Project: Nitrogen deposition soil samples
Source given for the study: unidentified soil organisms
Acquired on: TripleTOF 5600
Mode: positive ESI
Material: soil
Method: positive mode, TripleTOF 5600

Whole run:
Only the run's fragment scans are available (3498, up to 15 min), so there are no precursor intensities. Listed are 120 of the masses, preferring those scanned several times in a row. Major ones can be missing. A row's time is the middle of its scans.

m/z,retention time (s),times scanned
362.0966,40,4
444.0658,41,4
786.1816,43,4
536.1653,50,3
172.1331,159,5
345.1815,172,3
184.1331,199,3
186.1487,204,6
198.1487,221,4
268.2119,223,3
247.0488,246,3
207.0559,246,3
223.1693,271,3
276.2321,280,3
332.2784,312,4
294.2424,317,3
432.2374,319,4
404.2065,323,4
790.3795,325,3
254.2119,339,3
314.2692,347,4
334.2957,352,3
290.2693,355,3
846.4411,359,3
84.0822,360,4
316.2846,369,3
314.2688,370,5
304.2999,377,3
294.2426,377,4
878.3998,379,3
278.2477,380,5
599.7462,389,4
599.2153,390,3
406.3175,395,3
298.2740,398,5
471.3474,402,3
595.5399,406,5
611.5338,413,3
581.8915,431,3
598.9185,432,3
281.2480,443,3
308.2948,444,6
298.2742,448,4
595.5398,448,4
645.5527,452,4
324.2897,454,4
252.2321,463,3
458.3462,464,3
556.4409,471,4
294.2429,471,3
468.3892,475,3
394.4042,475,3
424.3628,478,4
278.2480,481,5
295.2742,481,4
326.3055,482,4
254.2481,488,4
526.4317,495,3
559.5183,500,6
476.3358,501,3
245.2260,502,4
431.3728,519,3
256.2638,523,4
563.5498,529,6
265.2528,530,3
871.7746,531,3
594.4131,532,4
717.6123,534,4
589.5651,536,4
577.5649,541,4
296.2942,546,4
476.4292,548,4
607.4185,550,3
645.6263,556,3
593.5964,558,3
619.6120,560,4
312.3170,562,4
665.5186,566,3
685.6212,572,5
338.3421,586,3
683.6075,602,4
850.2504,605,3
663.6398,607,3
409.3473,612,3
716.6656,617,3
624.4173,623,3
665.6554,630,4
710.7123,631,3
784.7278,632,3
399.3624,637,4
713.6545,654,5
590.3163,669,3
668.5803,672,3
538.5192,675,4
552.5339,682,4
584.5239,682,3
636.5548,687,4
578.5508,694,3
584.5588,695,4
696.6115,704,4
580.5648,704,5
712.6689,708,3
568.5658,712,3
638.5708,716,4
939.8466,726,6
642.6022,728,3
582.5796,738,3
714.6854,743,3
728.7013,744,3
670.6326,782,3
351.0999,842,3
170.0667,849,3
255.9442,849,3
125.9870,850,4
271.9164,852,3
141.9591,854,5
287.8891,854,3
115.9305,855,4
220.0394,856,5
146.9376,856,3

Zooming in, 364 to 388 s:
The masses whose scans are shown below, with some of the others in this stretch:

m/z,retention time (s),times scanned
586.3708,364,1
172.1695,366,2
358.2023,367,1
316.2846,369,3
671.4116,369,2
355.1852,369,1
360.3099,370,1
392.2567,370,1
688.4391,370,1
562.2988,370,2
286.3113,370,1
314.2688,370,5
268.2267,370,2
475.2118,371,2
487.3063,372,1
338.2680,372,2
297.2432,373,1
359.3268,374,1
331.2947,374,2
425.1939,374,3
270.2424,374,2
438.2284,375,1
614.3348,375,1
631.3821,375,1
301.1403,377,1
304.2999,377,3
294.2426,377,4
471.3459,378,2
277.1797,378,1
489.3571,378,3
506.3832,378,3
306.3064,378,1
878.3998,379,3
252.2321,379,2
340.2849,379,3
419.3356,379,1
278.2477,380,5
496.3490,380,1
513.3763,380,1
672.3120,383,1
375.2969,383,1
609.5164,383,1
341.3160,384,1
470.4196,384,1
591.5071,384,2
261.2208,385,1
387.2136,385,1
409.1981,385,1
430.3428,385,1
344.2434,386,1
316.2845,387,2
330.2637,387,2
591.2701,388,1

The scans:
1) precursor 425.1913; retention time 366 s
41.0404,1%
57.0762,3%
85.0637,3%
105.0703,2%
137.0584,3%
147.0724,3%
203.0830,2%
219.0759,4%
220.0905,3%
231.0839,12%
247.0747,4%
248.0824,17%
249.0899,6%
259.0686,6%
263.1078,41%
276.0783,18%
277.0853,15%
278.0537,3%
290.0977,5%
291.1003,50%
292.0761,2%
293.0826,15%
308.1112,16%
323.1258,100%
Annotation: C25H29O6+; most likely C25H28O6 as [M+H]+. No structure assigned.
Peak formulas, by exact mass: 247.0747 C17H11O2+ | 249.0899 C17H13O2+ | 263.1078 C18H15O2+ | 277.0853 C18H13O3+ | 291.1003 C19H15O3+ | 293.0826 C18H13O4+ | 323.1258 C20H19O4+

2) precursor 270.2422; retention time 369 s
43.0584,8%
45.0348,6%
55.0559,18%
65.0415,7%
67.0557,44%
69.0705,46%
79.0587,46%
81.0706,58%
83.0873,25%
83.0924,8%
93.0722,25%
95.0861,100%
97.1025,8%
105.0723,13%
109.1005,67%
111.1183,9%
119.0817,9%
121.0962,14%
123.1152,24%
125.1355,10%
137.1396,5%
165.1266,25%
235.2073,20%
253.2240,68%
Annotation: C16H32NO2+; most likely C16H28O2 as [M+NH4]+. No structure assigned. A better scan would help confirm this.
Peak formulas, by exact mass: 45.0348 C2H5O+ | 67.0557 C5H7+ | 69.0705 C5H9+ | 81.0706 C6H9+ | 95.0861 C7H11+ | 97.1025 C7H13+ | 109.1005 C8H13+ | 235.2073 C16H27O+ loss of H2O + NH3

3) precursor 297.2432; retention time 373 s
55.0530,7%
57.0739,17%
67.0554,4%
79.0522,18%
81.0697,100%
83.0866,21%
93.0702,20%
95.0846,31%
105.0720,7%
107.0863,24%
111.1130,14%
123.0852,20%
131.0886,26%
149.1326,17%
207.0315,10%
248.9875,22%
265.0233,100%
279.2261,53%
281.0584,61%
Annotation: Ion formula probably C18H33O3+. Some main peaks are unassigned, so the spectrum may be mixed.

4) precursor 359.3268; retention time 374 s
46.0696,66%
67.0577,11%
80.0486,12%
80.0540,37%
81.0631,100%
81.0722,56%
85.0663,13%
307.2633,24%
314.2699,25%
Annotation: Neutral losses: C2H7N to 314.2699. Fragments with one fitting formula: 85.0663 C5H9O+.

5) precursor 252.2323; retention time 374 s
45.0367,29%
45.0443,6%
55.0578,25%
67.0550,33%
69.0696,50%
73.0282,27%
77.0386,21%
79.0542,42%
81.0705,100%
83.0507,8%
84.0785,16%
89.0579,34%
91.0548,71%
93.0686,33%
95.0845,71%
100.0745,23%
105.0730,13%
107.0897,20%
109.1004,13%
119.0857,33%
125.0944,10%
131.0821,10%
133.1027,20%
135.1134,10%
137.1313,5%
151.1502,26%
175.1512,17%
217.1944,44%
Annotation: The ion is C16H30NO+.
Peak formulas, by exact mass: 67.0550 C5H7+ | 69.0696 C5H9+ | 77.0386 C6H5+ | 79.0542 C6H7+ | 81.0705 C6H9+ | 91.0548 C7H7+ | 93.0686 C7H9+ | 95.0845 C7H11+ | 100.0745 C5H10NO+ | 109.1004 C8H13+ | 119.0857 C9H11+ | 137.1313 C10H17+ | 217.1944 C16H25+ loss of H2O + NH3

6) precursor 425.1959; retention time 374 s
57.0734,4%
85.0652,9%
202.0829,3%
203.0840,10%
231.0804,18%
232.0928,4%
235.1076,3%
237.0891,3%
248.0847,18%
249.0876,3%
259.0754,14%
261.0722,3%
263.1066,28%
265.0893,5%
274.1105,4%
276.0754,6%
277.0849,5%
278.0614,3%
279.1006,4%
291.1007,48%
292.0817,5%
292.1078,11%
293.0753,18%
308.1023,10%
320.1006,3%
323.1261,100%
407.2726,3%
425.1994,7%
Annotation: C25H29O6+; most likely C25H28O6 as [M+H]+. No structure assigned.
Peak formulas, by exact mass: 85.0652 C5H9O+ | 203.0840 C16H11+ | 231.0804 C17H11O+ | 263.1066 C18H15O2+ | 277.0849 C18H13O3+ | 291.1007 C19H15O3+ | 323.1261 C20H19O4+ | 425.1994 C25H29O6+ (precursor)

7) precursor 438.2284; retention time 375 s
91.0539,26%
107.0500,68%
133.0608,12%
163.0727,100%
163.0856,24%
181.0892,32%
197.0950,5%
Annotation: Ion formula probably C26H32NO5+.

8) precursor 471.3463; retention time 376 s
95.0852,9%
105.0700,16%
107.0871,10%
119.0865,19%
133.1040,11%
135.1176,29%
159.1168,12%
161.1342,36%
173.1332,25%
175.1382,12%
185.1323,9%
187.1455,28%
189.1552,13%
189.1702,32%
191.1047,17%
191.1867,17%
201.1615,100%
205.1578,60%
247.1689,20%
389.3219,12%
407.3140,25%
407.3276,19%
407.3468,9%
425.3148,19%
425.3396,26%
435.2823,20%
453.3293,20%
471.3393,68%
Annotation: Neutral losses: CH2O2 to 425.3396, CH2O2 + H2O to 407.3276. Fragments with one fitting formula: 173.1332 C13H17+, 159.1168 C12H15+, 135.1176 C10H15+, 119.0865 C9H11+, 105.0700 C8H9+.

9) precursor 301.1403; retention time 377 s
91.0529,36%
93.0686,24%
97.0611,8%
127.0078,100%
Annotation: Ion formula probably C16H22NaO4+.

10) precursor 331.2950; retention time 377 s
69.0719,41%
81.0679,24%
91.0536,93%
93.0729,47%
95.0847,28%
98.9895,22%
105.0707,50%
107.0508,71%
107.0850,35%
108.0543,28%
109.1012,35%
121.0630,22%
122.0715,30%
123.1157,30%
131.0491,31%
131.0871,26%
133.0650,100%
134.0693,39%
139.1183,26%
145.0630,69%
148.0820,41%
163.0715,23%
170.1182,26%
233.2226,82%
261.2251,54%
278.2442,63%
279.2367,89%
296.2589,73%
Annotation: The ion is C18H39N2O3+. Another ion of the same compound would help confirm this.

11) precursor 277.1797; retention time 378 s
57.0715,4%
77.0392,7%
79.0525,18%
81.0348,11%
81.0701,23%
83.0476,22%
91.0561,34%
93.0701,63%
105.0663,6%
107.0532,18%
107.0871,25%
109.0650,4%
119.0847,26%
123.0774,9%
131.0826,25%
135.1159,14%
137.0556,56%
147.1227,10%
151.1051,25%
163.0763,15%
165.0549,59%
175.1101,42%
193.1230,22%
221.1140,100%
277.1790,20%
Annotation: The ion is C17H25O3+.

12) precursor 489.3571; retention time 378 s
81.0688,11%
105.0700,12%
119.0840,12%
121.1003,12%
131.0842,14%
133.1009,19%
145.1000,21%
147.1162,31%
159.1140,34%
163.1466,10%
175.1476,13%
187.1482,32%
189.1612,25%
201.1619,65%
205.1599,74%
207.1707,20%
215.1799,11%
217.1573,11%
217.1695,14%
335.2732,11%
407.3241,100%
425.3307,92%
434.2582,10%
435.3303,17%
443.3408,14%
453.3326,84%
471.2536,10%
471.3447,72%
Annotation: C30H49O5+; most likely C30H48O5 as [M+H]+. No structure assigned.
Peak formulas, by exact mass: 81.0688 C6H9+ | 105.0700 C8H9+ | 119.0840 C9H11+ | 121.1003 C9H13+ | 131.0842 C10H11+ | 133.1009 C10H13+ | 145.1000 C11H13+ | 147.1162 C11H15+ | 163.1466 C12H19+ | 175.1476 C13H19+ | 187.1482 C14H19+ | 201.1619 C15H21+ | 205.1599 C14H21O+ | 215.1799 C16H23+ | 217.1573 C15H21O+ | 453.3326 C30H45O3+ loss of 2 H2O | 471.3447 C30H47O4+ loss of H2O

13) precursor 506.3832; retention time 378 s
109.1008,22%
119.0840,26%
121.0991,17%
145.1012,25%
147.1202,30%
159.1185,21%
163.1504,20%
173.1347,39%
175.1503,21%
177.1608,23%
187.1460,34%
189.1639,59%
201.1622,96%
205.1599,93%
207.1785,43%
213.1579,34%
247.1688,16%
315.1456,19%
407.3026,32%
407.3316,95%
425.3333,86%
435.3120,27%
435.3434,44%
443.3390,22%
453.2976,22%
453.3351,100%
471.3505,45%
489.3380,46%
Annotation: Elutes with scan 12, and together they fit one molecule, C30H48O5, as [M+H]+ there and [M+NH4]+ here. So this ion is probably C30H52NO5+.
Peak formulas, by exact mass: 109.1008 C8H13+ | 119.0840 C9H11+ | 145.1012 C11H13+ | 189.1639 C14H21+ | 201.1622 C15H21+ | 205.1599 C14H21O+ | 247.1688 C16H23O2+ | 407.3316 C29H43O+ | 435.3120 C26H43O5+ loss of C4H9N | 435.3434 C27H47O4+ loss of C3H5NO | 453.3351 C30H45O3+ loss of 2 H2O + NH3 | 471.3505 C30H47O4+ loss of H2O + NH3

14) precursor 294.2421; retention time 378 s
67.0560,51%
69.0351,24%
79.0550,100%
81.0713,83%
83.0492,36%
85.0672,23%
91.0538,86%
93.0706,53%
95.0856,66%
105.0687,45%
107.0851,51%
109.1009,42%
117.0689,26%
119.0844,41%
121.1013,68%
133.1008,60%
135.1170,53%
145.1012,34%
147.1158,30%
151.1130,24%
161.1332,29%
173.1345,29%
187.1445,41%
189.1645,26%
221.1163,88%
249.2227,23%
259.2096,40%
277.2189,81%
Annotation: The ion is C18H32NO2+. A better scan would help confirm this.
Peak formulas, by exact mass: 79.0550 C6H7+ | 81.0713 C6H9+ | 83.0492 C5H7O+ | 91.0538 C7H7+ | 93.0706 C7H9+ | 95.0856 C7H11+ | 105.0687 C8H9+ | 107.0851 C8H11+ | 109.1009 C8H13+ | 117.0689 C9H9+ | 119.0844 C9H11+ | 121.1013 C9H13+ | 133.1008 C10H13+ | 135.1170 C10H15+ | 145.1012 C11H13+ | 147.1158 C11H15+ | 151.1130 C10H15O+ | 161.1332 C12H17+ | 189.1645 C14H21+ | 249.2227 C17H29O+ loss of CH3NO

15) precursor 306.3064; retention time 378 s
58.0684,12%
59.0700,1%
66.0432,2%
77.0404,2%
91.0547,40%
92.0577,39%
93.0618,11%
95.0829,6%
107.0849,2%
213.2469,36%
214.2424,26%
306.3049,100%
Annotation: Ion formula probably C21H38N+. The selected precursor is its M+2 isotope peak.

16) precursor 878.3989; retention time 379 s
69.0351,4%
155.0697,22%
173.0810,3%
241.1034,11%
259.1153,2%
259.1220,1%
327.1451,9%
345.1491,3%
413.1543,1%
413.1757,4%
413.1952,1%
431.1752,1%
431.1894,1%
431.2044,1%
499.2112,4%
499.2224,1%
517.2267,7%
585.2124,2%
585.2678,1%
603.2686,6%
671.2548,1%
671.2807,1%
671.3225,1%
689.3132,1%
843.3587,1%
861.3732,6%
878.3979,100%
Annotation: Ion formula probably C40H64NO20+.
Structure candidates for C40H60O20 [M+NH4]+, most likely first: CC1CC(=O)OC(C)CC(=O)OC(C)CC(=O)OC(C)CC(=O)OC(C)CC(=O)OC(C)CC(=O)OC(C)CC(=O)OC(C)CC(=O)OC(C)CC(=O)OC(C)CC(=O)O1 (in silico) 15% | something else 85%
Peak formulas, by exact mass: 155.0697 C8H11O3+ | 173.0810 C8H13O4+ | 259.1153 C12H19O6+ | 327.1451 C16H23O7+ | 345.1491 C23H21O3+ | 413.1757 C27H25O4+ | 517.2267 C24H37O12+ | 603.2686 C28H43O14+ | 671.2807 C28H47O18+ | 671.3225 C33H51O14+ | 843.3587 C40H59O19+ loss of H2O + NH3 | 861.3732 C40H61O20+ loss of NH3 | 878.3979 C40H64NO20+ (precursor)

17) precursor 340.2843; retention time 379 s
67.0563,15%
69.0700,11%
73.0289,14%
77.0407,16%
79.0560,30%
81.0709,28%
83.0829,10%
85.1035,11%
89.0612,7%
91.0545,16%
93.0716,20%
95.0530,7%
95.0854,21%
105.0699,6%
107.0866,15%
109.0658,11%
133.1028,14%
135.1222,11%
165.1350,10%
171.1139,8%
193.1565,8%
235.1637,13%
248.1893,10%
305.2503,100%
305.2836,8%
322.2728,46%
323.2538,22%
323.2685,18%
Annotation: The ion is C20H38NO3+. A better scan would help confirm this.

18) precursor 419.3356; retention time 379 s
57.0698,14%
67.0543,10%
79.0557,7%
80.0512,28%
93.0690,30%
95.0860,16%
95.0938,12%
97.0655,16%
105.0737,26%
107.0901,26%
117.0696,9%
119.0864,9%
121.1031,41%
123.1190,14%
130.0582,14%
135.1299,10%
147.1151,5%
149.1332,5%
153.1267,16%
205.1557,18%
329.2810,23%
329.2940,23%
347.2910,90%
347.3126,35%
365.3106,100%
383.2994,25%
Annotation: Ion formula probably C23H47O6+. Some main peaks are unassigned, so the spectrum may be mixed.

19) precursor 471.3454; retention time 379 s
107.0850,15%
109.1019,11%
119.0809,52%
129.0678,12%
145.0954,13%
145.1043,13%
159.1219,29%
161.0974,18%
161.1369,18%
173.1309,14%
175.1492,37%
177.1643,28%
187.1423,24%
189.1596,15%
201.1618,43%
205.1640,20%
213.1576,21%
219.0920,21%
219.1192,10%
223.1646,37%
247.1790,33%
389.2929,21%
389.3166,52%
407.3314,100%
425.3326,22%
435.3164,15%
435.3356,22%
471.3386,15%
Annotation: Elutes with scan 12, and the two masses fit one molecule, C30H48O5, as [M+H]+ there and [M+H-H2O]+ here. So this ion is probably C30H47O4+.

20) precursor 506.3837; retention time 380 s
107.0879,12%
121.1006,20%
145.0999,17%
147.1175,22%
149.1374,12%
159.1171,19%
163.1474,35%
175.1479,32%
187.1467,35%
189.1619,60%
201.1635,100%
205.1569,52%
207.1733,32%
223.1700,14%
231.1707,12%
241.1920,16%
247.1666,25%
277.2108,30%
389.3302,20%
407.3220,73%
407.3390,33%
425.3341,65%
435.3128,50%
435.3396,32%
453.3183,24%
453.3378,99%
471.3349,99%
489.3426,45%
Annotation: Appears at about the same time as scan 12, and the two masses fit one molecule, C30H48O5, as [M+H]+ there and [M+NH4]+ here. That would make the ion C30H52NO5+.

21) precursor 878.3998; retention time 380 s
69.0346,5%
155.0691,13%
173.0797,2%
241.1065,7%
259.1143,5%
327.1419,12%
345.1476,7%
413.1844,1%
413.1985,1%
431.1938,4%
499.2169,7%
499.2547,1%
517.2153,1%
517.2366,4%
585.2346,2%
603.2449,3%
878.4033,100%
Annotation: Ion formula probably C40H64NO20+.
Peak formulas, by exact mass: 69.0346 C4H5O+ | 155.0691 C8H11O3+ | 173.0797 C8H13O4+ | 241.1065 C12H17O5+ | 327.1419 C16H23O7+ | 345.1476 C23H21O3+ | 499.2169 C24H35O11+ | 499.2547 C25H39O10+ | 585.2346 C24H41O16+ | 603.2449 C24H43O17+ | 878.4033 C40H64NO20+ (precursor)

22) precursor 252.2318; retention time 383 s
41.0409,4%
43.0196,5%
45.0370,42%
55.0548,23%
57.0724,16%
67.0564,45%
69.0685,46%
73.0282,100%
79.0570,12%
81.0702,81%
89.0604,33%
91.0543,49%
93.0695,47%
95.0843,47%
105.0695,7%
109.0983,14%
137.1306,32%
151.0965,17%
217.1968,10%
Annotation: The ion is C16H30NO+. Another ion of the same compound would help confirm this. Some main peaks are unassigned, so the spectrum may be mixed.

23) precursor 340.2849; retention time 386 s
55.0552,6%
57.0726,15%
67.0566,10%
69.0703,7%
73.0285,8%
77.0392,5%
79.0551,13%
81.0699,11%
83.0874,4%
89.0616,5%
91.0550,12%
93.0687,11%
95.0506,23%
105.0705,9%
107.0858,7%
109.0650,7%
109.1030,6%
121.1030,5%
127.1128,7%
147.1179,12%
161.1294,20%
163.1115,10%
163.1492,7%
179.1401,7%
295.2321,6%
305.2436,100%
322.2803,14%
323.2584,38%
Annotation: The ion is C20H38NO3+.

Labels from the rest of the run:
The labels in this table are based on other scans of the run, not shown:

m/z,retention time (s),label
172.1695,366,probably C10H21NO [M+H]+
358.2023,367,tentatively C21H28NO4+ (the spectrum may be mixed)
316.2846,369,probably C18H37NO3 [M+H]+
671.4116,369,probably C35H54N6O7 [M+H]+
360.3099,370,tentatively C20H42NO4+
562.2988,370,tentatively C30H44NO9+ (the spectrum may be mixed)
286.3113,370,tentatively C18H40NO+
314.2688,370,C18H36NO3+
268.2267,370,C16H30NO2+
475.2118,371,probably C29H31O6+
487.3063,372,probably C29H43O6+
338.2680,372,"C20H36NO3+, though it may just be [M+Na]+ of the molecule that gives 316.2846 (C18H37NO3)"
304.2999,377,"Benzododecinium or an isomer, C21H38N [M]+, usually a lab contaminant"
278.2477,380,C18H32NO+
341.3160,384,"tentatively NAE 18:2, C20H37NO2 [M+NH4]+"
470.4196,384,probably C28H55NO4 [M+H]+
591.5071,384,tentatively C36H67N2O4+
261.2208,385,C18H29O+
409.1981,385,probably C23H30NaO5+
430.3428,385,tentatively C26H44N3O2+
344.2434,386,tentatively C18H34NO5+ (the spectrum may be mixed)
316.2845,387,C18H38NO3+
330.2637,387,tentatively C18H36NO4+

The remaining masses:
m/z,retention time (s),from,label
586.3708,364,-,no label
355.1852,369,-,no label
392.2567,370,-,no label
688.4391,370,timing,probably [M+NH4]+ of the molecule that gives 671.4116 (C35H54N6O7)
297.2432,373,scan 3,tentatively C18H33O3+ (the spectrum may be mixed)
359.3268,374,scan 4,no label
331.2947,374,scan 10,probably C18H39N2O3+
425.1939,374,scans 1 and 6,probably C25H28O6 [M+H]+
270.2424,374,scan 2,probably C16H28O2 [M+NH4]+
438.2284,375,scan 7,tentatively C26H32NO5+
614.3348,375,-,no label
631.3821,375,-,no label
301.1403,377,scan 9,tentatively C16H22NaO4+
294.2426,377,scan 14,probably C18H32NO2+
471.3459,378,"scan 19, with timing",probably [M+H-H2O]+ of the molecule that gives 489.3571 (C30H48O5)
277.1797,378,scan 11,probably C17H25O3+
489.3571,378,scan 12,probably C30H48O5 [M+H]+
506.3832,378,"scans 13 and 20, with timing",probably [M+NH4]+ of the molecule that gives 489.3571 (C30H48O5)
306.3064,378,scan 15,perhaps an isotope peak of C21H38N+
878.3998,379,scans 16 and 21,tentatively C40H64NO20+
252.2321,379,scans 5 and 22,C16H30NO+
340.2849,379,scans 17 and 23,probably C20H38NO3+
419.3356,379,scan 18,tentatively C23H47O6+ (the spectrum may be mixed)
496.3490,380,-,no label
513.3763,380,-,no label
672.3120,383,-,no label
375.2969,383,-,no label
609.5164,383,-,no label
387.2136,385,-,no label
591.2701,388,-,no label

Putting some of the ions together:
- At 369 s, 2 masses probably come from one molecule, C35H54N6O7: 671.4116 [M+H]+ and 688.4391 [M+NH4]+.
- At 378 s, 3 masses probably come from one molecule, C30H48O5: 489.3571 [M+H]+, 506.3832 [M+NH4]+ and 471.3459 [M+H-H2O]+.